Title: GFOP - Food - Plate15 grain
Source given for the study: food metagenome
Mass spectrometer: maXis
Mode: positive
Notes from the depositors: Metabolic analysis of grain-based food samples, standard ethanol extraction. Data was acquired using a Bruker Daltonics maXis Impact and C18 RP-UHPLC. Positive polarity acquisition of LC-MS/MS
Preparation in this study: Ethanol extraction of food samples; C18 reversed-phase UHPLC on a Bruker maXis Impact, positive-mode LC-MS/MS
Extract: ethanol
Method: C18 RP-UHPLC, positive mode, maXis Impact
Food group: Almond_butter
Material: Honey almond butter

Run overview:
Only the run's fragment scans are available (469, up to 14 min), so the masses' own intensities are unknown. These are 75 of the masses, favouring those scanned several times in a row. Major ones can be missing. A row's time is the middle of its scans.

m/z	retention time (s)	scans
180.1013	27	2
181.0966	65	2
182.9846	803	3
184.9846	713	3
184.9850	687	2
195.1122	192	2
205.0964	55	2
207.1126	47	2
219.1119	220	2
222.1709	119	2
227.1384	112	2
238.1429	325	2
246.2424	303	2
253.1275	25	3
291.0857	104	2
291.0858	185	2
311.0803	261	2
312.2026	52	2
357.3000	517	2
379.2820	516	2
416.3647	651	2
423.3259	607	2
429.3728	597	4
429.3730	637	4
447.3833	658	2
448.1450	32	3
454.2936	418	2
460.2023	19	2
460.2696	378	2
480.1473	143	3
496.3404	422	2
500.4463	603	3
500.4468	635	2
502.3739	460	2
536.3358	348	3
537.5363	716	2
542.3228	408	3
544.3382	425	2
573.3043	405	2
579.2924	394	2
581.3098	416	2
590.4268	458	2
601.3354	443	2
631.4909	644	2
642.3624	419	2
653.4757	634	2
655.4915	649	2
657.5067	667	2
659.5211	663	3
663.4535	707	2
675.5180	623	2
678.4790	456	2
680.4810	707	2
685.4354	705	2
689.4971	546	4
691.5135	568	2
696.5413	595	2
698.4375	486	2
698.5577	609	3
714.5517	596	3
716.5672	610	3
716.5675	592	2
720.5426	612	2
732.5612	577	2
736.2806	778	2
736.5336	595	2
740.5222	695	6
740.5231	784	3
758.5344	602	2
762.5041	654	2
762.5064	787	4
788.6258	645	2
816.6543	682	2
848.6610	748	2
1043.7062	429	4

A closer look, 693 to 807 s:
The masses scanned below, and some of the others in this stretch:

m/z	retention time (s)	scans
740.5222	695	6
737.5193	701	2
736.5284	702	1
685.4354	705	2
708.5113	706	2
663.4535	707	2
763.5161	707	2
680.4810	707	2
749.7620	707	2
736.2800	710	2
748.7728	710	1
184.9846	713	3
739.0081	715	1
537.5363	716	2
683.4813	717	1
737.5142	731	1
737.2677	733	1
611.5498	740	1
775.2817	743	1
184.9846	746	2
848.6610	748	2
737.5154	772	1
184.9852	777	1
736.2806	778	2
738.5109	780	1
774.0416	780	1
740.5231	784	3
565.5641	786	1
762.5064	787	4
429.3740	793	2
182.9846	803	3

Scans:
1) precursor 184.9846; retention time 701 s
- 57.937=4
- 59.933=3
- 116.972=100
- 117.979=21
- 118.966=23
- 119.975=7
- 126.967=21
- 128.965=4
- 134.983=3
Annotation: Likely inorganic or metal-containing ion.

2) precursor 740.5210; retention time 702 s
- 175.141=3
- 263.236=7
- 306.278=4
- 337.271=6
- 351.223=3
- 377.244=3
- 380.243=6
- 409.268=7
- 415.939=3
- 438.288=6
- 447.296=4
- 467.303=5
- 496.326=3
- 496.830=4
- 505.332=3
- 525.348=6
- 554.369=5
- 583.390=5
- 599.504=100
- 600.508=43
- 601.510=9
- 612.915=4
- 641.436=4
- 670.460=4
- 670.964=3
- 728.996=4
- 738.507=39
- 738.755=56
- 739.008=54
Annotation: PE 36:4, C41H74NO8P, [M+H]+; phosphatidylethanolamine by its class-specific fragments.
Peak assignments: 263.236: C18H31O+; 306.278: C20H36NO+; 337.271: C21H37O3+; 380.243: C21H34NO5+; 409.268: C20H42O6P+; 599.504: C39H67O4+; 641.436: C39H62O5P+; 670.460: C40H65NO5P+

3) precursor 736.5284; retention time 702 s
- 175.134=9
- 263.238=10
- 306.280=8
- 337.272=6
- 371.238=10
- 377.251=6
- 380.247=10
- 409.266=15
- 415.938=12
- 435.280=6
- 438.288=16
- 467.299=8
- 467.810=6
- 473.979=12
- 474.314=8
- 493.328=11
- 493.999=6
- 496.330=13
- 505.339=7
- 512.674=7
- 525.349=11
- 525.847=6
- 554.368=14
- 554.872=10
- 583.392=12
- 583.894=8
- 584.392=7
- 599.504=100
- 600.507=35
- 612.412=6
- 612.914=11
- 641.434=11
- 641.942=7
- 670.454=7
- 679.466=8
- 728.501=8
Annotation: Ion formula probably C42H75NO7P+.
Peak assignments: 263.238: C18H31O+; 306.280: C20H36NO+; 337.272: C21H37O3+; 409.266: C20H42O6P+; 474.314: C28H45NO3P+; 493.328: C25H50O7P+; 599.504: C39H67O4+; 641.434: C39H62O5P+; 670.454: C40H65NO5P+; 679.466: C39H68O7P+

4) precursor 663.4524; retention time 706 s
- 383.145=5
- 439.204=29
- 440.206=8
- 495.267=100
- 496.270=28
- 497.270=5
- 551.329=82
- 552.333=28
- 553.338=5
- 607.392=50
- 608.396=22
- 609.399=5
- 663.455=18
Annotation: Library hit: Tris(2,4-di-tert-butylphenyl)phosphate; C42H63O4P; [M+H]+; CC(C)(C)c1ccc(OP(=O)(Oc2ccc(C(C)(C)C)cc2C(C)(C)C)Oc2ccc(C(C)(C)C)cc2C(C)(C)C)c(C(C)(C)C)c1.
Peak assignments: 439.204: C26H32O4P+; 495.267: C30H40O4P+; 551.329: C34H48O4P+; 607.392: C38H56O4P+; 663.455: precursor

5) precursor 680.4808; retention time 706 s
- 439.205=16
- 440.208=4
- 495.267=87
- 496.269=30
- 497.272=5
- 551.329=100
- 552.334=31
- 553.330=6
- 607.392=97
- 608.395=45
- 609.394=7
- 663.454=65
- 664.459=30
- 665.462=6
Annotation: Comes out with scan 4, and together they fit one molecule, C42H63O4P, as [M+H]+ there and [M+NH4]+ here. [M+NH4]+ of C42H63O4P, probably Tris(2,4-di-tert-butylphenyl)phosphate, CC(C)(C)c1ccc(OP(=O)(Oc2ccc(C(C)(C)C)cc2C(C)(C)C)Oc2ccc(C(C)(C)C)cc2C(C)(C)C)c(C(C)(C)C)c1.
Structure candidates for C42H63O4P [M+NH4]+, most likely first: Tris(2,4-di-tert-butylphenyl)phosphate, CC(C)(C)c1ccc(OP(=O)(Oc2ccc(C(C)(C)C)cc2C(C)(C)C)Oc2ccc(C(C)(C)C)cc2C(C)(C)C)c(C(C)(C)C)c1 80%; other 20%
Peak assignments: 439.205: C26H32O4P+; 495.267: C30H40O4P+; 551.329: C34H48O4P+; 607.392: C38H56O4P+; 663.454: C42H64O4P+

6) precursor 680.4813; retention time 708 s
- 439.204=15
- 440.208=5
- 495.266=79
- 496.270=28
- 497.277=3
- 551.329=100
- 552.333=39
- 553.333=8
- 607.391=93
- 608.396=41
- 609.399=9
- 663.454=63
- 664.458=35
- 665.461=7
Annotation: Elutes with scan 4, and together they fit one molecule, C42H63O4P, as [M+H]+ there and [M+NH4]+ here. [M+NH4]+ of C42H63O4P, probably Tris(2,4-di-tert-butylphenyl)phosphate, CC(C)(C)c1ccc(OP(=O)(Oc2ccc(C(C)(C)C)cc2C(C)(C)C)Oc2ccc(C(C)(C)C)cc2C(C)(C)C)c(C(C)(C)C)c1.
Structure candidates for C42H63O4P [M+NH4]+, most likely first: Tris(2,4-di-tert-butylphenyl)phosphate, CC(C)(C)c1ccc(OP(=O)(Oc2ccc(C(C)(C)C)cc2C(C)(C)C)Oc2ccc(C(C)(C)C)cc2C(C)(C)C)c(C(C)(C)C)c1 80%; other 20%
Peak assignments: 439.204: C26H32O4P+; 495.266: C30H40O4P+; 551.329: C34H48O4P+; 607.391: C38H56O4P+; 663.454: C42H64O4P+

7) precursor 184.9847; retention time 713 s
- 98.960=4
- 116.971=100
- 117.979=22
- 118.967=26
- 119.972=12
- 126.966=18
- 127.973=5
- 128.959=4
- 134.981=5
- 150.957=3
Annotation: Likely inorganic or metal-containing ion.

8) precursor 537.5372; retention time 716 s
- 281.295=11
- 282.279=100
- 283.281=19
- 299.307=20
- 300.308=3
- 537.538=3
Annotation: Tentatively N-[2-(hexadecanoylamino)ethyl]hexadecanamide, CCCCCCCCCCCCCCCC(=O)NCCNC(=O)CCCCCCCCCCCCCCC or a related isomer (C34H68N2O2, [M+H]+).
Structure candidates for C34H68N2O2 [M+H]+, most likely first: N-[2-(hexadecanoylamino)ethyl]hexadecanamide, CCCCCCCCCCCCCCCC(=O)NCCNC(=O)CCCCCCCCCCCCCCC 38%; other 62%
Peak assignments: 281.295: C18H37N2+; 282.279: C18H36NO+; 299.307: C18H39N2O+; 537.538: precursor

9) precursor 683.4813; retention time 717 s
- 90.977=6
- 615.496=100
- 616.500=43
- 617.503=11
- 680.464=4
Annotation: Candidate ion formulas, none certain: C39H72O5PS+ 0.09.

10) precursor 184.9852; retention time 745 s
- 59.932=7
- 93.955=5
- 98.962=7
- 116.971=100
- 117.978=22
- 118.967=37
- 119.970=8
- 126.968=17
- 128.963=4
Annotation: Likely inorganic or metal-containing ion.

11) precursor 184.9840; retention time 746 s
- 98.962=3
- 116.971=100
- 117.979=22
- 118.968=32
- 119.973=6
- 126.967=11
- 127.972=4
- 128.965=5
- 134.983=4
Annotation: Likely inorganic or metal-containing ion.

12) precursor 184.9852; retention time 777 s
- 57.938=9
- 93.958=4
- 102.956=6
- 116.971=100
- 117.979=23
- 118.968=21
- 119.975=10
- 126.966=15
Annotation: Likely inorganic or metal-containing ion.

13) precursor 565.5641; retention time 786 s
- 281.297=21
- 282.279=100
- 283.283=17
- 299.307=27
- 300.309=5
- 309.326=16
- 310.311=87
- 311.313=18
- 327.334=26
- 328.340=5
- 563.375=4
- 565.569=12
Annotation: Likely formula C36H72N2O2 ([M+H]+, ion C36H73N2O2+). Class: Fatty Acyls.
Structure candidates for C36H72N2O2 [M+H]+, most likely first: N-[2-(hexadecanoylamino)ethyl]octadecanamide, CCCCCCCCCCCCCCCCCC(=O)NCCNC(=O)CCCCCCCCCCCCCCC 56%; other 44%
Peak assignments: 282.279: C18H36NO+; 299.307: C18H39N2O+; 309.326: C20H41N2+; 310.311: C20H40NO+; 327.334: C20H43N2O+; 565.569: precursor

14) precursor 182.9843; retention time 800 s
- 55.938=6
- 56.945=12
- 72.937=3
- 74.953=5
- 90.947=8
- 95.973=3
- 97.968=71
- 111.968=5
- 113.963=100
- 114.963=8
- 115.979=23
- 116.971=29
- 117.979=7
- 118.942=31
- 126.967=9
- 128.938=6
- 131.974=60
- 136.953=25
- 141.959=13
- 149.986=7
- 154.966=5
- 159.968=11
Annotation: Likely inorganic or metal-containing ion.

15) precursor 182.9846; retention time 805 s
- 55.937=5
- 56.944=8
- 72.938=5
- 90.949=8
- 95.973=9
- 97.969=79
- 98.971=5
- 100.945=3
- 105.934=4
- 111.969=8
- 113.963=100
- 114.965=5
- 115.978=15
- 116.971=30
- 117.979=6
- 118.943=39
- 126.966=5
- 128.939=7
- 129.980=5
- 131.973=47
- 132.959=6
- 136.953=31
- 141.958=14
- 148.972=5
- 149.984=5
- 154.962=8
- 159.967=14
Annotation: Likely inorganic or metal-containing ion.

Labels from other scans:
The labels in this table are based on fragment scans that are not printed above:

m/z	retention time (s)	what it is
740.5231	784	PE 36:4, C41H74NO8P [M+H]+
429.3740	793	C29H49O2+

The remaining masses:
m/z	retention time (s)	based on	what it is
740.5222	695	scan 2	PE 36:4, C41H74NO8P [M+H]+
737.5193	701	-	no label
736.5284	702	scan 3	tentatively C42H75NO7P+
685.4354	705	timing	probably [M+Na]+ of the molecule that gives 663.4535 (putatively Tris(2,4-di-tert-butylphenyl)phosphate), usually a lab contaminant
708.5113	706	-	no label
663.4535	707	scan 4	putatively Tris(2,4-di-tert-butylphenyl)phosphate, C42H63O4P [M+H]+, usually a lab contaminant
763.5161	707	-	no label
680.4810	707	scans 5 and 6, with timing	probably [M+NH4]+ of the molecule that gives 663.4535 (putatively Tris(2,4-di-tert-butylphenyl)phosphate), usually a lab contaminant
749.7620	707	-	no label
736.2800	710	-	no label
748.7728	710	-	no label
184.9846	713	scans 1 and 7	probably an inorganic or metal-containing ion
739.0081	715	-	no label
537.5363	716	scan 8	tentatively N-[2-(hexadecanoylamino)ethyl]hexadecanamide or an isomer, C34H68N2O2 [M+H]+, usually a lab contaminant
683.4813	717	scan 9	no label
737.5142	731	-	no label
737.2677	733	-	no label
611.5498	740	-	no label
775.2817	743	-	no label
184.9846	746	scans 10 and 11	probably an inorganic or metal-containing ion
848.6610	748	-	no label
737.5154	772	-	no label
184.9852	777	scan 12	probably an inorganic or metal-containing ion
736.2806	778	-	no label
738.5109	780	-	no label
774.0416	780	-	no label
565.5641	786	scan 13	probably C36H72N2O2 [M+H]+
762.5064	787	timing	probably [M+Na]+ of the molecule that gives 740.5231 (PE 36:4)
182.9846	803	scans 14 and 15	probably an inorganic or metal-containing ion

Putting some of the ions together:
- At 707 s, 3 masses probably come from one molecule, putatively Tris(2,4-di-tert-butylphenyl)phosphate (C42H63O4P), usually a lab contaminant: 663.4535 [M+H]+, 685.4354 [M+Na]+ and 680.4810 [M+NH4]+.
- At 784 s, 2 masses probably come from one molecule, PE 36:4 (C41H74NO8P): 740.5231 [M+H]+ and 762.5064 [M+Na]+.